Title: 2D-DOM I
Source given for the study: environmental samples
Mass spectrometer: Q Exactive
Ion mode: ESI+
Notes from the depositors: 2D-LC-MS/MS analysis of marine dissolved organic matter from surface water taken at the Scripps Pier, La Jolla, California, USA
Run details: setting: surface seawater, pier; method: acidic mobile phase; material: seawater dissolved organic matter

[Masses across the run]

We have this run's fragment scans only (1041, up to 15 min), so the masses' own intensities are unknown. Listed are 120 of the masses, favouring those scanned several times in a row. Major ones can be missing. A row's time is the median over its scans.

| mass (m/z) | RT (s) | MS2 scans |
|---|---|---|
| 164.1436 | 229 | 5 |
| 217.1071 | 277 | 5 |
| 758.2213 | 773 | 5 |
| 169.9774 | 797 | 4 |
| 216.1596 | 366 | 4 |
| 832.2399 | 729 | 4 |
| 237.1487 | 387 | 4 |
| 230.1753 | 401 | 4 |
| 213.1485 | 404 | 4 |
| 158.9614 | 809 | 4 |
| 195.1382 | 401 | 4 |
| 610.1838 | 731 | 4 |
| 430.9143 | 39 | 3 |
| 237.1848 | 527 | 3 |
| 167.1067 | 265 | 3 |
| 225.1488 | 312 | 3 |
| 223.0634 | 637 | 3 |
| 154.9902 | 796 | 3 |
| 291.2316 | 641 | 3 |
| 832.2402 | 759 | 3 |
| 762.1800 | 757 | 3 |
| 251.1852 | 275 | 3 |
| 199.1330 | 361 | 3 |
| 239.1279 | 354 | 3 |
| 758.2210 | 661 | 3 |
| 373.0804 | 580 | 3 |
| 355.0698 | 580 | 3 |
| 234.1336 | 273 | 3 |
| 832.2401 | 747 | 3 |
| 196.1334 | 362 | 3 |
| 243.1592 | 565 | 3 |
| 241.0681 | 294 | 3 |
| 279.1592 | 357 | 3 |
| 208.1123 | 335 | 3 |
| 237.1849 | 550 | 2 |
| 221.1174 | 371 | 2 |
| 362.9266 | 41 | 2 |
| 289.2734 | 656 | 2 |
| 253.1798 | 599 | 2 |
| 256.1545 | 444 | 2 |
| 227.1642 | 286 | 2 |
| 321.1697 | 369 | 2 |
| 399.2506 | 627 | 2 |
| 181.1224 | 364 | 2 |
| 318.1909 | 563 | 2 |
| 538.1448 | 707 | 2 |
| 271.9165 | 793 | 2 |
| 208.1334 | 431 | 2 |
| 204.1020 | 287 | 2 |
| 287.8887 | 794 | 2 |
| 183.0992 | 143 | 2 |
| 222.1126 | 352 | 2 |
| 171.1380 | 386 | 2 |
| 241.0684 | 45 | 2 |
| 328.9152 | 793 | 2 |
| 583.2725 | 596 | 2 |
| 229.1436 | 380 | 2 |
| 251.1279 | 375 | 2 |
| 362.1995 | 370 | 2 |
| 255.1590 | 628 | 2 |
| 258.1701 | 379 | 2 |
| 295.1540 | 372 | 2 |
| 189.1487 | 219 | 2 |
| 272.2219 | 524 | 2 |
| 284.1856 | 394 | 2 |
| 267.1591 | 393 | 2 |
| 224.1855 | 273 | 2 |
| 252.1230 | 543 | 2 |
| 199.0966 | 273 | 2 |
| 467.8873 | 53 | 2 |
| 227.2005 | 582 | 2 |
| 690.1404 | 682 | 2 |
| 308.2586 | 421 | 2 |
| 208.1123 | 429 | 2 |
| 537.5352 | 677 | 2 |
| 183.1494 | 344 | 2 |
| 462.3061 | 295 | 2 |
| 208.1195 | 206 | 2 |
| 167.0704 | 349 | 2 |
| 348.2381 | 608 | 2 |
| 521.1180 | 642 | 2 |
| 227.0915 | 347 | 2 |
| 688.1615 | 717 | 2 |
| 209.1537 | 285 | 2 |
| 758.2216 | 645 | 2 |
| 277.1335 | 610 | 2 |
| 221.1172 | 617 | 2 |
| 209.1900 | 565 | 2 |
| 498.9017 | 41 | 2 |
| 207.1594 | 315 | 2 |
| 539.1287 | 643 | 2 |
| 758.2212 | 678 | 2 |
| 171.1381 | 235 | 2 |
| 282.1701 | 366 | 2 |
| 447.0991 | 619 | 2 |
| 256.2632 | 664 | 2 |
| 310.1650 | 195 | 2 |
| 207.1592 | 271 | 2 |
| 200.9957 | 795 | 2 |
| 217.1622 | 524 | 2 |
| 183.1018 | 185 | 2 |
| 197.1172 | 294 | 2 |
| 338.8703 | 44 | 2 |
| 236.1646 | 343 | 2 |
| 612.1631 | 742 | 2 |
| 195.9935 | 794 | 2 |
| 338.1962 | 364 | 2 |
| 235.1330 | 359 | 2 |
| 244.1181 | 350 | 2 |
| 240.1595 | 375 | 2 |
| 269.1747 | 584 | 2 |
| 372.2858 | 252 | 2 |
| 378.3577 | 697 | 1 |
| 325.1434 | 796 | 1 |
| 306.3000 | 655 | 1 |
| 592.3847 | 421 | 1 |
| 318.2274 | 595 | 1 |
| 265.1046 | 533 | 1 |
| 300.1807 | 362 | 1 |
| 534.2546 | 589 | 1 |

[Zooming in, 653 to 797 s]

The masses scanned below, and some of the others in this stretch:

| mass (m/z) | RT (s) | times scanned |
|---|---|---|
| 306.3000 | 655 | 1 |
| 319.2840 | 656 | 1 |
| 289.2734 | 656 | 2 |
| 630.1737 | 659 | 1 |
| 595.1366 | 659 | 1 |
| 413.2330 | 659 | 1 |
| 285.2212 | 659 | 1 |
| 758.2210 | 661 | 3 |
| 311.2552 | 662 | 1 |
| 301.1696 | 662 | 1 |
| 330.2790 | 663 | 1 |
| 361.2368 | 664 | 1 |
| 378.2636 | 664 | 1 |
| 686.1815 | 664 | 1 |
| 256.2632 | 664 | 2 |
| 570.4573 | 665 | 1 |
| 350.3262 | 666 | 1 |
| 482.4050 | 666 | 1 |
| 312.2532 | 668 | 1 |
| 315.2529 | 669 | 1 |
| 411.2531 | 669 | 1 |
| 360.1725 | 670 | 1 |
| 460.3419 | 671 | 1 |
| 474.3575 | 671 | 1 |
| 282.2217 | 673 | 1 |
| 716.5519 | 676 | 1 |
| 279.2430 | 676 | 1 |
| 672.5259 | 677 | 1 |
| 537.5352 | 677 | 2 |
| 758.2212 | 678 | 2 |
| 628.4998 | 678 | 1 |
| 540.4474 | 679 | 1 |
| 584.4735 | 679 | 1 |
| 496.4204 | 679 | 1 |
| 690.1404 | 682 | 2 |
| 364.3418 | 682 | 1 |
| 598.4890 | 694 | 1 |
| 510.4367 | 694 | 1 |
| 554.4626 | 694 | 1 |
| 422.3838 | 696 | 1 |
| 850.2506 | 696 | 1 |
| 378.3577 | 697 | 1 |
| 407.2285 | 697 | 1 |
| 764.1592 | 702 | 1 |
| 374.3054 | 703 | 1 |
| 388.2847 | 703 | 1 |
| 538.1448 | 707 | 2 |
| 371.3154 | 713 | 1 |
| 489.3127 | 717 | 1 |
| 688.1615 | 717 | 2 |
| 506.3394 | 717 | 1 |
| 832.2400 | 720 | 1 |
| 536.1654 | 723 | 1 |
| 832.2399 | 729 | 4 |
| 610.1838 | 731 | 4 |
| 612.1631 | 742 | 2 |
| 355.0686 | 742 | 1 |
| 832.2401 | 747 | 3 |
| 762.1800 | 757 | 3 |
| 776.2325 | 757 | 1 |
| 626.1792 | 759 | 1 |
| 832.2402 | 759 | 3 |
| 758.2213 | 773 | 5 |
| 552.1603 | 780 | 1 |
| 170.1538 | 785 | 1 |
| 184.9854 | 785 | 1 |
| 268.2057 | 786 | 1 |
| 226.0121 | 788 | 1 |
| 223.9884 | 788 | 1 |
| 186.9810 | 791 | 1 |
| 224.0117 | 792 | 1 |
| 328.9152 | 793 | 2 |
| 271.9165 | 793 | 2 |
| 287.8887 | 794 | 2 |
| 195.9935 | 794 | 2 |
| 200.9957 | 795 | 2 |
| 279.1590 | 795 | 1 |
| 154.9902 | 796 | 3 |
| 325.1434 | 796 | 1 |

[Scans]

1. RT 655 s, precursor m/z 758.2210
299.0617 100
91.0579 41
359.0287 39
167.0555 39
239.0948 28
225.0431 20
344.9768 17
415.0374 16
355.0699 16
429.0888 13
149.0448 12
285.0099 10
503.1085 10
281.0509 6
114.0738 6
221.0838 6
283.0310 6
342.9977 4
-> Reads as siloxane background ion.

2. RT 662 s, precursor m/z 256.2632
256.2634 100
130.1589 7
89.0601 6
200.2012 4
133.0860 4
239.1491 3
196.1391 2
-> Likely formula C16H33NO ([M+H]+, ion C16H34NO+).

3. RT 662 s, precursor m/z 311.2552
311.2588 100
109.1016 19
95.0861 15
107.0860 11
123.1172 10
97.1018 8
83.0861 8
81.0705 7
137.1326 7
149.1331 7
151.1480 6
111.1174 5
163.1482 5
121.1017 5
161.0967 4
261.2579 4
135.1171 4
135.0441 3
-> Small ions: 111.1174 C8H15+, 109.1016 C8H13+, 107.0860 C8H11+, 97.1018 C7H13+, 95.0861 C7H11+, 83.0861 C6H11+, 81.0705 C6H9+. No formula scored well. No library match.

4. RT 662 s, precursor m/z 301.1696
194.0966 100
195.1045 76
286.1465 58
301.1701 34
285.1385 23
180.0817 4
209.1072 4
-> Likely formula C21H20N2 ([M+H]+, ion C21H21N2+).
Peak assignments: 180.0817 = C13H10N+ | 194.0966 = C14H12N+ | 195.1045 = C14H13N+• | 209.1072 = C14H13N2+ (loss of C7H8) | 285.1385 = C20H17N2+ (loss of CH4) | 286.1465 = C20H18N2+• | 301.1701 = C21H21N2+ precursor

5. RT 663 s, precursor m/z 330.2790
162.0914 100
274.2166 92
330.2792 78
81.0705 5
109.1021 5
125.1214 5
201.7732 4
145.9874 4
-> Composition C22H36NO+; not identified further.
Ranked candidates for C22H35NO [M+H]+: 1-(2,4,6-tritert-butylphenyl)pyrrolidin-2-one, CC(C)(C)c1cc(C(C)(C)C)c(N2CCCC2=O)c(C(C)(C)C)c1 (13%) | N-(2,4,6-tritert-butylphenyl)but-2-enamide, CC=CC(=O)Nc1c(C(C)(C)C)cc(C(C)(C)C)cc1C(C)(C)C (9%) | not listed (78%)
Peak assignments: 81.0705 = C6H9+ | 109.1021 = C8H13+ | 162.0914 = C10H12NO+ | 274.2166 = C18H28NO+ (loss of C4H8) | 330.2792 = C22H36NO+ precursor

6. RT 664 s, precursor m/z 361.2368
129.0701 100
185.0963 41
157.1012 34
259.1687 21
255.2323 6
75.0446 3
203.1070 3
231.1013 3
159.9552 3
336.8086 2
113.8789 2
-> Likely formula C22H32O4 ([M+H]+, ion C22H33O4+).
Peak assignments: 129.0701 = C10H9+ | 157.1012 = C12H13+ | 185.0963 = C13H13O+

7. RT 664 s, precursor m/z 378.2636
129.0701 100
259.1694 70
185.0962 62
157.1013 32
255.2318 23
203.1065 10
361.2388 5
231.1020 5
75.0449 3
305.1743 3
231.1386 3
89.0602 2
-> Appears at about the same time as scan 6, and the two masses fit one molecule, C22H32O4, as [M+H]+ there and [M+NH4]+ here. So this ion is probably C22H36NO4+.
Peak assignments: 129.0701 = C10H9+ | 157.1013 = C12H13+ | 185.0962 = C13H13O+ | 203.1065 = C13H15O2+ | 255.2318 = C16H31O2+ | 259.1694 = C17H23O2+ | 361.2388 = C22H33O4+ (loss of NH3)

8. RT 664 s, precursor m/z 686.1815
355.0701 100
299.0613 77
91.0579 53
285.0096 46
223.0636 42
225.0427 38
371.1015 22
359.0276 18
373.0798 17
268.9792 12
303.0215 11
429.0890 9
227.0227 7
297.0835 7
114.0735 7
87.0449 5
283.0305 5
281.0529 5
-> Reads as siloxane background ion.

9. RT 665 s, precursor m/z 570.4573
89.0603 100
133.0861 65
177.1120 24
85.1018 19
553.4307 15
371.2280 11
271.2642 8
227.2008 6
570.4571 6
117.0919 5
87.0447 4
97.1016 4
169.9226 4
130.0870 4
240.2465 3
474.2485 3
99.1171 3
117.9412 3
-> Likely formula C29H60O9 ([M+NH4]+, ion C29H64NO9+). Likely class: Organooxygen compounds.
Peak assignments: 85.1018 = C6H13+ | 87.0447 = C4H7O2+ | 89.0603 = C4H9O2+ | 97.1016 = C7H13+ | 117.0919 = C6H13O2+ | 133.0861 = C6H13O3+ | 177.1120 = C8H17O4+ | 227.2008 = C14H27O2+ | 271.2642 = C17H35O2+ | 371.2280 = C16H35O9+ | 553.4307 = C29H61O9+ (loss of NH3) | 570.4571 = C29H64NO9+ precursor

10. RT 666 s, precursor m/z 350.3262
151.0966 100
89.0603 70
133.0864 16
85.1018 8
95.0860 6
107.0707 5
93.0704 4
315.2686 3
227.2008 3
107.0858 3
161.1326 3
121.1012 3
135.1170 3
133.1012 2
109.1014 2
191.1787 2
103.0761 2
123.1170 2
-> [M+NH4]+ of C19H40O4; a weak lead is 2-[2-(2-tridecoxyethoxy)ethoxy]ethanol, CCCCCCCCCCCCCOCCOCCOCCO or something close to it. Likely class: Organooxygen compounds.
Peak assignments: 85.1018 = C6H13+ | 93.0704 = C7H9+ | 95.0860 = C7H11+ | 107.0707 = C4H11O3+ | 151.0966 = C6H15O4+

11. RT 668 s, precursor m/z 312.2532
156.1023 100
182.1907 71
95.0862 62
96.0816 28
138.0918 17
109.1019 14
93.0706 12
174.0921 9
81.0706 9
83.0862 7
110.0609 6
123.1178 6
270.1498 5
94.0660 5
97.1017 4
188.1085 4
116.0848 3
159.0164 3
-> Best ion formula, uncertain: C18H34NO3+.
Peak assignments: 81.0706 = C6H9+ | 83.0862 = C6H11+ | 93.0706 = C7H9+ | 94.0660 = C6H8N+ | 95.0862 = C7H11+ | 96.0816 = C6H10N+ | 97.1017 = C7H13+ | 109.1019 = C8H13+ | 110.0609 = C6H8NO+ | 123.1178 = C9H15+ | 138.0918 = C8H12NO+ | 156.1023 = C8H14NO2+ | 182.1907 = C12H24N+

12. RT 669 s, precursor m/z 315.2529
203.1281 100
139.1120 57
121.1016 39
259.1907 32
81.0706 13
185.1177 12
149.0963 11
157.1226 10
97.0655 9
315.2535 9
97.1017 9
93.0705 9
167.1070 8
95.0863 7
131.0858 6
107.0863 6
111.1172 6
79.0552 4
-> Neutral formula C18H34O4 ([M+H]+); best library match Dibutyl sebacate, SMILES CCCCOC(=O)CCCCCCCCC(=O)OCCCC.
Peak assignments: 81.0706 = C6H9+ | 93.0705 = C7H9+ | 97.0655 = C6H9O+ | 97.1017 = C7H13+ | 107.0863 = C8H11+ | 111.1172 = C8H15+ | 121.1016 = C9H13+ | 131.0858 = C10H11+ | 139.1120 = C9H15O+ | 149.0963 = C10H13O+ | 157.1226 = C9H17O2+ from *CCCCC(=O)OCCCC | 167.1070 = C10H15O2+ | 185.1177 = C10H17O3+ | 203.1281 = C10H19O4+ | 259.1907 = C14H27O4+ from *OC(=O)CCCCCCCCC(=O)OCCCC | 315.2535 = C18H35O4+ precursor

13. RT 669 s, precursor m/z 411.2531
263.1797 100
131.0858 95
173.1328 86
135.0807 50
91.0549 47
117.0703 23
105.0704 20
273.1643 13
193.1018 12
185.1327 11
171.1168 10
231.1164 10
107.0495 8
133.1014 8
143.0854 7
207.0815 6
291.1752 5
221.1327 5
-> Composition C26H35O4+; not identified further.
Peak assignments: 91.0549 = C7H7+ | 105.0704 = C8H9+ | 107.0495 = C7H7O+ | 117.0703 = C9H9+ | 131.0858 = C10H11+ | 133.1014 = C10H13+ | 135.0807 = C9H11O+ | 143.0854 = C11H11+ | 171.1168 = C13H15+ | 173.1328 = C13H17+ | 185.1327 = C14H17+ | 193.1018 = C15H13+ | 207.0815 = C15H11O+ | 221.1327 = C17H17+ | 263.1797 = C20H23+ | 291.1752 = C21H23O+

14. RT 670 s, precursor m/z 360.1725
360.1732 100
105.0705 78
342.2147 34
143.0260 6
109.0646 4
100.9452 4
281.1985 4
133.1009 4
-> Small ions: 109.0646 C7H9O+, 105.0705 C8H9+. No formula scored well. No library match.

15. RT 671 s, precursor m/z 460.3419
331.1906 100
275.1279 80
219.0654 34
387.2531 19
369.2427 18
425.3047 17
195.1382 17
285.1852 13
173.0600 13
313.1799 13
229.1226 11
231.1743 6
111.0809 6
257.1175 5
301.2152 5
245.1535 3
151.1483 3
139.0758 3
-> Composition C28H46NO4+; not identified further.
Peak assignments: 111.0809 = C7H11O+ | 173.0600 = C11H9O2+ | 195.1382 = C12H19O2+ | 219.0654 = C12H11O4+ | 229.1226 = C15H17O2+ | 231.1743 = C16H23O+ | 275.1279 = C16H19O4+ | 285.1852 = C19H25O2+ | 331.1906 = C20H27O4+ | 387.2531 = C24H35O4+ (loss of C4H11N) | 425.3047 = C28H41O3+ (loss of H2O + NH3)

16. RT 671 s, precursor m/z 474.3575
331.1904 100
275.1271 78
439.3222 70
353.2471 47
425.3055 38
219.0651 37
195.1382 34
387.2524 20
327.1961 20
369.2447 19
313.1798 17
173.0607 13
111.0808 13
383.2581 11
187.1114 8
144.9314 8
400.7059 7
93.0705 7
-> Best ion formula, uncertain: C29H48NO4+.
Peak assignments: 93.0705 = C7H9+ | 111.0808 = C7H11O+ | 173.0607 = C11H9O2+ | 187.1114 = C13H15O+ | 195.1382 = C12H19O2+ | 219.0651 = C12H11O4+ | 331.1904 = C20H27O4+ | 425.3055 = C28H41O3+ | 439.3222 = C29H43O3+ (loss of H2O + NH3)

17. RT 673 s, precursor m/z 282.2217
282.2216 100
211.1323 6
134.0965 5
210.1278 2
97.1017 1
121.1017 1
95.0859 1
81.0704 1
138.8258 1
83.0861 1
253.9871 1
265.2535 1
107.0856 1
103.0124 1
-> Composition C20H28N+; not identified further.
Peak assignments: 81.0704 = C6H9+ | 83.0861 = C6H11+ | 95.0859 = C7H11+ | 97.1017 = C7H13+ | 107.0856 = C8H11+ | 121.1017 = C9H13+ | 134.0965 = C9H12N+ | 210.1278 = C15H16N+ (loss of C5H12) | 282.2216 = C20H28N+ precursor

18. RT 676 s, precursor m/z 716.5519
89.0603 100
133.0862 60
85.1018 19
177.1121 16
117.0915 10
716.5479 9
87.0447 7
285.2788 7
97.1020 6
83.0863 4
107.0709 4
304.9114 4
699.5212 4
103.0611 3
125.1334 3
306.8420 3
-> [M+NH4]+ of C36H74O12; a weak lead is CCCCCCCCCCCCCCOCCOCCOCCOCCOCCOCCOCCOCCOCCOCCOCCO or something close to it. Likely class: Organooxygen compounds.
Peak assignments: 83.0863 = C6H11+ | 85.1018 = C6H13+ | 87.0447 = C4H7O2+ | 89.0603 = C4H9O2+ | 97.1020 = C7H13+ | 117.0915 = C6H13O2+ | 133.0862 = C6H13O3+ | 177.1121 = C8H17O4+ | 285.2788 = C18H37O2+ | 716.5479 = C36H78NO12+ precursor

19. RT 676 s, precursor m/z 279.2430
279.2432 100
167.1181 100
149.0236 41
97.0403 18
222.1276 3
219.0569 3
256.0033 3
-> Small ions: 167.1181 C9H15N2O+, 97.0403 C4H5N2O+. No formula scored well. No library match.

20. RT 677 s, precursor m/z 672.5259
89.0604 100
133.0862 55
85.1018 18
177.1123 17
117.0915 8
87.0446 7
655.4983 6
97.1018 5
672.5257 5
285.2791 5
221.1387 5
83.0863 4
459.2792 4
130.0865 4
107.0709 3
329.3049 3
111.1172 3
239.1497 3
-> Likely formula C34H70O11 ([M+NH4]+, ion C34H74NO11+). Likely class: Organooxygen compounds.
Ranked candidates for C34H70O11 [M+NH4]+: CCCCCCCCCCCCCCOCCOCCOCCOCCOCCOCCOCCOCCOCCOCCO (50%) | not listed (50%)
Peak assignments: 83.0863 = C6H11+ | 85.1018 = C6H13+ | 87.0446 = C4H7O2+ | 89.0604 = C4H9O2+ | 97.1018 = C7H13+ | 117.0915 = C6H13O2+ | 133.0862 = C6H13O3+ | 177.1123 = C8H17O4+ | 221.1387 = C10H21O5+ | 285.2791 = C18H37O2+ | 672.5257 = C34H74NO11+ precursor

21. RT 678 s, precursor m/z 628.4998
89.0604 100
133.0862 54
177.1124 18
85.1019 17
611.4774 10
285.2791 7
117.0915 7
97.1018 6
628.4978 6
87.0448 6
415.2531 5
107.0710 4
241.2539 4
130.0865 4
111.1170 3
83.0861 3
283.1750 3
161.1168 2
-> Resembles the [M+NH4]+ spectrum of Polidocanol (CCCCCCCCCCCCOCCOCCOCCOCCOCCOCCOCCOCCOCCO, m/z 600.4681); the precursor differs by +C2H4. That gives C32H66O10 ([M+NH4]+). Most simply C2H4 more (chain two carbons longer, or two methyls), position undetermined. The formula is firmer than the structure.
Peak assignments: 83.0861 = C6H11+ | 85.1019 = C6H13+ | 87.0448 = C4H7O2+ | 89.0604 = C4H9O2+ | 97.1018 = C7H13+ | 107.0710 = C4H11O3+ | 111.1170 = C8H15+ | 117.0915 = C6H13O2+ | 133.0862 = C6H13O3+ | 161.1168 = C8H17O3+ | 177.1124 = C8H17O4+ | 241.2539 = C16H33O+ | 283.1750 = C12H27O7+ | 285.2791 = C18H37O2+ | 628.4978 = C32H70NO10+ precursor

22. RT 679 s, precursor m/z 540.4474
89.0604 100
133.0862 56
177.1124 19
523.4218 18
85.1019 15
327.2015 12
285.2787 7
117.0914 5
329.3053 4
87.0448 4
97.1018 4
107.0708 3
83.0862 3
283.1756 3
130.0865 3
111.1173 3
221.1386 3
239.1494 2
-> [M+NH4]+ of C28H58O8; a weak lead is CCCCCCCCCCCCCCOCCOCCOCCOCCOCCOCCOCCO or something close to it.
Peak assignments: 85.1019 = C6H13+ | 117.0914 = C6H13O2+ | 285.2787 = C18H37O2+ | 327.2015 = C14H31O8+ | 523.4218 = C28H59O8+ (loss of NH3)

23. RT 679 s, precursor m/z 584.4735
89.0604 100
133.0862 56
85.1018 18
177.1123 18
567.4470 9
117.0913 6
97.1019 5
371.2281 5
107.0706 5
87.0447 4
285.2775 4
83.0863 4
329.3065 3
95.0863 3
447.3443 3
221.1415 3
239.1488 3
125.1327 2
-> [M+NH4]+ of C30H62O9; a weak lead is CCCCCCCCCCCCCCOCCOCCOCCOCCOCCOCCOCCOCCO or something close to it. Likely class: Organooxygen compounds.
Peak assignments: 85.1018 = C6H13+ | 89.0604 = C4H9O2+ | 97.1019 = C7H13+ | 107.0706 = C4H11O3+ | 117.0913 = C6H13O2+ | 133.0862 = C6H13O3+ | 177.1123 = C8H17O4+ | 371.2281 = C16H35O9+ | 567.4470 = C30H63O9+ (loss of NH3)

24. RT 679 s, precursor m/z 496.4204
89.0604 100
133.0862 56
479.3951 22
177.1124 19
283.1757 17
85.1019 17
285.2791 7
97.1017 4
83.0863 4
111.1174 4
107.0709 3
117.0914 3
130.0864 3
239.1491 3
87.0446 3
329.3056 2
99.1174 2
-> [M+NH4]+ of C26H54O7; a weak lead is 3,6,9,12,15,18-Hexaoxadotriacontan-1-ol, CCCCCCCCCCCCCCOCCOCCOCCOCCOCCOCCO or something close to it. Likely class: Organooxygen compounds.
Peak assignments: 85.1019 = C6H13+ | 97.1017 = C7H13+ | 283.1757 = C12H27O7+ | 479.3951 = C26H55O7+ (loss of NH3)

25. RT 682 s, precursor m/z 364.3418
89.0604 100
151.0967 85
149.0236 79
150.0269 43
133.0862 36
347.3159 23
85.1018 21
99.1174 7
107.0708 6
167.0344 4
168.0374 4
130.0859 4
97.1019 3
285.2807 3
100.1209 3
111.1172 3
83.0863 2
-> Likely formula C20H42O4 ([M+NH4]+, ion C20H46NO4+).
Ranked candidates for C20H42O4 [M+NH4]+: 2-[2-(2-tetradecoxyethoxy)ethoxy]ethanol, CCCCCCCCCCCCCCOCCOCCOCCO (30%) | not listed (70%)
Peak assignments: 85.1018 = C6H13+ | 99.1174 = C7H15+ | 107.0708 = C4H11O3+ | 151.0967 = C6H15O4+ | 347.3159 = C20H43O4+ (loss of NH3)

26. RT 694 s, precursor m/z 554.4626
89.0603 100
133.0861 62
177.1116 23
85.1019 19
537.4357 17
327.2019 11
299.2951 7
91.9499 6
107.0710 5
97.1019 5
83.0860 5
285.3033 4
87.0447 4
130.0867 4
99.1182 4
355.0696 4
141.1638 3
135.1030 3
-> Likely formula C29H60O8 ([M+NH4]+, ion C29H64NO8+).
Ranked candidates for C29H60O8 [M+NH4]+: CCCCCCCCCCCCCCCOCCOCCOCCOCCOCCOCCOCCO (48%) | not listed (52%)
Peak assignments: 83.0860 = C6H11+ | 85.1019 = C6H13+ | 87.0447 = C4H7O2+ | 97.1019 = C7H13+ | 107.0710 = C4H11O3+ | 299.2951 = C19H39O2+ | 327.2019 = C14H31O8+ | 537.4357 = C29H61O8+ (loss of NH3)

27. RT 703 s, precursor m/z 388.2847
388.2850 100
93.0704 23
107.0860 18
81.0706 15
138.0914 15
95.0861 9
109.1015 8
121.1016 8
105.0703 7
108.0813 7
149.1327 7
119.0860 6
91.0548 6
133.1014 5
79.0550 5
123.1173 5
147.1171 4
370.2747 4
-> Composition C24H38NO3+; not identified further.
Peak assignments: 79.0550 = C6H7+ | 81.0706 = C6H9+ | 91.0548 = C7H7+ | 93.0704 = C7H9+ | 95.0861 = C7H11+ | 105.0703 = C8H9+ | 107.0860 = C8H11+ | 108.0813 = C7H10N+ | 109.1015 = C8H13+ | 119.0860 = C9H11+ | 121.1016 = C9H13+ | 123.1173 = C9H15+ | 133.1014 = C10H13+ | 138.0914 = C8H12NO+ | 147.1171 = C11H15+ | 149.1327 = C11H17+ | 370.2747 = C24H36NO2+ (loss of H2O) | 388.2850 = C24H38NO3+ precursor

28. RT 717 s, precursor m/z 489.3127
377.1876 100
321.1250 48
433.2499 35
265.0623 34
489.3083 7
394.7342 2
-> Likely formula C29H45O4P ([M+H]+, ion C29H46O4P+). Likely class: Organic phosphoric acids and derivatives.
Peak assignments: 265.0623 = C13H14O4P+ | 321.1250 = C17H22O4P+ | 377.1876 = C21H30O4P+ | 433.2499 = C25H38O4P+ (loss of C4H8) | 489.3083 = C29H46O4P+ precursor

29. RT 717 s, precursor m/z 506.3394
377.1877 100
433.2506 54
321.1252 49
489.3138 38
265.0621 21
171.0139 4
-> Elutes with scan 28, and together they fit one molecule, C29H45O4P, as [M+H]+ there and [M+NH4]+ here. Tentatively bis(2,4-ditert-butylphenyl) methyl phosphate, COP(=O)(Oc1ccc(C(C)(C)C)cc1C(C)(C)C)Oc1ccc(C(C)(C)C)cc1C(C)(C)C (C29H45O4P, [M+NH4]+).
Ranked candidates for C29H45O4P [M+NH4]+: bis(2,4-ditert-butylphenyl) methyl phosphate, COP(=O)(Oc1ccc(C(C)(C)C)cc1C(C)(C)C)Oc1ccc(C(C)(C)C)cc1C(C)(C)C (64%) | not listed (36%)
Peak assignments: 265.0621 = C13H14O4P+ | 321.1252 = C17H22O4P+ | 377.1877 = C21H30O4P+ | 433.2506 = C25H38O4P+ (loss of C4H11N) | 489.3138 = C29H46O4P+ (loss of NH3)

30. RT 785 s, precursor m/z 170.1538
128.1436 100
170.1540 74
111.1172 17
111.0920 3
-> Likely formula C10H19NO ([M+H]+, ion C10H20NO+).
Peak assignments: 111.1172 = C8H15+ (loss of C2H5NO) | 128.1436 = C8H18N+ (loss of C2H2O) | 170.1540 = C10H20NO+ precursor

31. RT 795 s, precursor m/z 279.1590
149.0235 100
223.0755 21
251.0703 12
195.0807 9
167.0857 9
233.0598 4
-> Likely formula C16H22O4 ([M+H]+, ion C16H23O4+). Likely class: Benzene and substituted derivatives.
Peak assignments: 149.0235 = C8H5O3+ | 167.0857 = C13H11+ | 195.0807 = C14H11O+

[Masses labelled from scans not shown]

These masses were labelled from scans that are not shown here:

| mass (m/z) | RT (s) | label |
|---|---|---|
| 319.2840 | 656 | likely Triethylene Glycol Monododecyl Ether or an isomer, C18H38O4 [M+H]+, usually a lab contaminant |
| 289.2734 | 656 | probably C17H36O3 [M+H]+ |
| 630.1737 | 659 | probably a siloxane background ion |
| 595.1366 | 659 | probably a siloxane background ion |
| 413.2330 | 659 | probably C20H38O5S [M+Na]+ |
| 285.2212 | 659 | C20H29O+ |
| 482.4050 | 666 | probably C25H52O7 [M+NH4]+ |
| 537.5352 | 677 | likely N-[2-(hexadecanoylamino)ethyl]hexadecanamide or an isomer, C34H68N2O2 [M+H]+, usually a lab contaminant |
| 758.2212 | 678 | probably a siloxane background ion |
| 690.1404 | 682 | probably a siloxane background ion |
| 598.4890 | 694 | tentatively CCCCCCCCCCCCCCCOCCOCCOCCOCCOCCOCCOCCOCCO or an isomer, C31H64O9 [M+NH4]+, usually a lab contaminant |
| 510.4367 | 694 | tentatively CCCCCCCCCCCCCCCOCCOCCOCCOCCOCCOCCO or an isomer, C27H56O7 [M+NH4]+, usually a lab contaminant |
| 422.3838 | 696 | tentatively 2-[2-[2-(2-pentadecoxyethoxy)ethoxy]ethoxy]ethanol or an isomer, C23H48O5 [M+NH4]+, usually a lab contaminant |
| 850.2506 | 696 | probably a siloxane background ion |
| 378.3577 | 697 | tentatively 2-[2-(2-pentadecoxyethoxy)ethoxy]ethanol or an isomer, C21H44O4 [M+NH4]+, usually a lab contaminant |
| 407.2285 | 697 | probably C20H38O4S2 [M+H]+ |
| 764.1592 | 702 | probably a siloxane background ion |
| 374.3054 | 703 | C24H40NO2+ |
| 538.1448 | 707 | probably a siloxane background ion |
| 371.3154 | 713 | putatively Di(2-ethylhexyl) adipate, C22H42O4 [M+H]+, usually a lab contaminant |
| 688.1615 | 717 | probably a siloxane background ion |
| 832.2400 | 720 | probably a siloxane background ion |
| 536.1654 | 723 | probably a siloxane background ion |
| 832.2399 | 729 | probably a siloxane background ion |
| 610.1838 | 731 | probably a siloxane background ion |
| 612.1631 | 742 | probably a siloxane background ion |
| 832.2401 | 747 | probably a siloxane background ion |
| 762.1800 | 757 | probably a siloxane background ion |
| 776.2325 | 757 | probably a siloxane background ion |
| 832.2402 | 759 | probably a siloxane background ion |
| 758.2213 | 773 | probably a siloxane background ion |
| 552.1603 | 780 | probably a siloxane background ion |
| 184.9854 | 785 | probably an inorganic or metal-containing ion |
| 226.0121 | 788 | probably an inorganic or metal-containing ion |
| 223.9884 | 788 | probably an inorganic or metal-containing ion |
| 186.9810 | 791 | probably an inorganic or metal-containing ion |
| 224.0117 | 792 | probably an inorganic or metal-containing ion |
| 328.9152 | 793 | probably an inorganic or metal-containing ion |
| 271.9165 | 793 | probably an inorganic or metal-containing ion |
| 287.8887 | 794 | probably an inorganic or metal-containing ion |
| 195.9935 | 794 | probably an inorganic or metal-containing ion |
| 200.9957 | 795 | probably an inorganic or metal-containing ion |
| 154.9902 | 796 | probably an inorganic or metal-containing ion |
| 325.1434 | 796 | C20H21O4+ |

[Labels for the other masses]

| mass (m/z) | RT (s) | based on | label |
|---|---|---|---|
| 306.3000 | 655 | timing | probably [M+NH4]+ of the molecule that gives 289.2734 (C17H36O3) |
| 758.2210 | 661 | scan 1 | probably a siloxane background ion |
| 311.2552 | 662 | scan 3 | unassigned |
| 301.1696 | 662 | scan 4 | probably C21H20N2 [M+H]+ |
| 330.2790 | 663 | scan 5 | C22H36NO+ |
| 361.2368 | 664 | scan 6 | probably C22H32O4 [M+H]+ |
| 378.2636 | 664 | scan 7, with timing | probably [M+NH4]+ of the molecule that gives 361.2368 (C22H32O4) |
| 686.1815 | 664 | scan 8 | probably a siloxane background ion |
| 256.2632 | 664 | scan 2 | probably C16H33NO [M+H]+ |
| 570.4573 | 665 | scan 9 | probably C29H60O9 [M+NH4]+ |
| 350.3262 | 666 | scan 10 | tentatively 2-[2-(2-tridecoxyethoxy)ethoxy]ethanol or an isomer, C19H40O4 [M+NH4]+, usually a lab contaminant |
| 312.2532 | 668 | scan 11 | tentatively C18H34NO3+ |
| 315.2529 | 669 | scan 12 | putatively Dibutyl sebacate, C18H34O4 [M+H]+, usually a lab contaminant |
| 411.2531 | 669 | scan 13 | C26H35O4+ |
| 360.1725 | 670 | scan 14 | unassigned |
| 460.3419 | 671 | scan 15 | C28H46NO4+ |
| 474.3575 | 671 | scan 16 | tentatively C29H48NO4+ |
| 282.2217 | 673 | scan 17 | C20H28N+ |
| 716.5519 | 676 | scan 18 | tentatively CCCCCCCCCCCCCCOCCOCCOCCOCCOCCOCCOCCOCCOCCOCCOCCO or an isomer, C36H74O12 [M+NH4]+, usually a lab contaminant |
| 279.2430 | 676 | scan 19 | unassigned |
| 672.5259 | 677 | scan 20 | probably C34H70O11 [M+NH4]+, in a PEG-type series, so probably a contaminant |
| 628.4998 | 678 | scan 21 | probably C32H66O10 [M+NH4]+, in a PEG-type series, so probably a contaminant |
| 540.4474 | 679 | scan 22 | tentatively CCCCCCCCCCCCCCOCCOCCOCCOCCOCCOCCOCCO or an isomer, C28H58O8 [M+NH4]+, usually a lab contaminant |
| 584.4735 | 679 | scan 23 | tentatively CCCCCCCCCCCCCCOCCOCCOCCOCCOCCOCCOCCOCCO or an isomer, C30H62O9 [M+NH4]+, usually a lab contaminant |
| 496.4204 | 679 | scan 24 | tentatively 3,6,9,12,15,18-Hexaoxadotriacontan-1-ol or an isomer, C26H54O7 [M+NH4]+, usually a lab contaminant |
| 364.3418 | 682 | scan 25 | probably C20H42O4 [M+NH4]+, in a PEG-type series, so probably a contaminant |
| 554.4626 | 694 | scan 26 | probably C29H60O8 [M+NH4]+, in a PEG-type series, so probably a contaminant |
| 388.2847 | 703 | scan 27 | C24H38NO3+ |
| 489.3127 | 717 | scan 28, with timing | probably [M+H]+ of the molecule that gives 506.3394 (tentatively bis(2,4-ditert-butylphenyl) methyl phosphate), usually a lab contaminant |
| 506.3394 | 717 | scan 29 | tentatively bis(2,4-ditert-butylphenyl) methyl phosphate, C29H45O4P [M+NH4]+, usually a lab contaminant |
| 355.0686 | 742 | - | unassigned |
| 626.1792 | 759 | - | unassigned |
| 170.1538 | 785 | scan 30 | probably C10H19NO [M+H]+ |
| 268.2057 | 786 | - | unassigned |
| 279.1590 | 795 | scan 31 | probably C16H22O4 [M+H]+ |

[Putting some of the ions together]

- At 656 s, 2 masses probably come from one molecule, C17H36O3: 289.2734 [M+H]+ and 306.3000 [M+NH4]+.
- At 664 s, 2 masses probably come from one molecule, C22H32O4: 361.2368 [M+H]+ and 378.2636 [M+NH4]+.
- At 717 s, 2 masses probably come from one molecule, tentatively bis(2,4-ditert-butylphenyl) methyl phosphate (C29H45O4P), usually a lab contaminant: 506.3394 [M+NH4]+ and 489.3127 [M+H]+.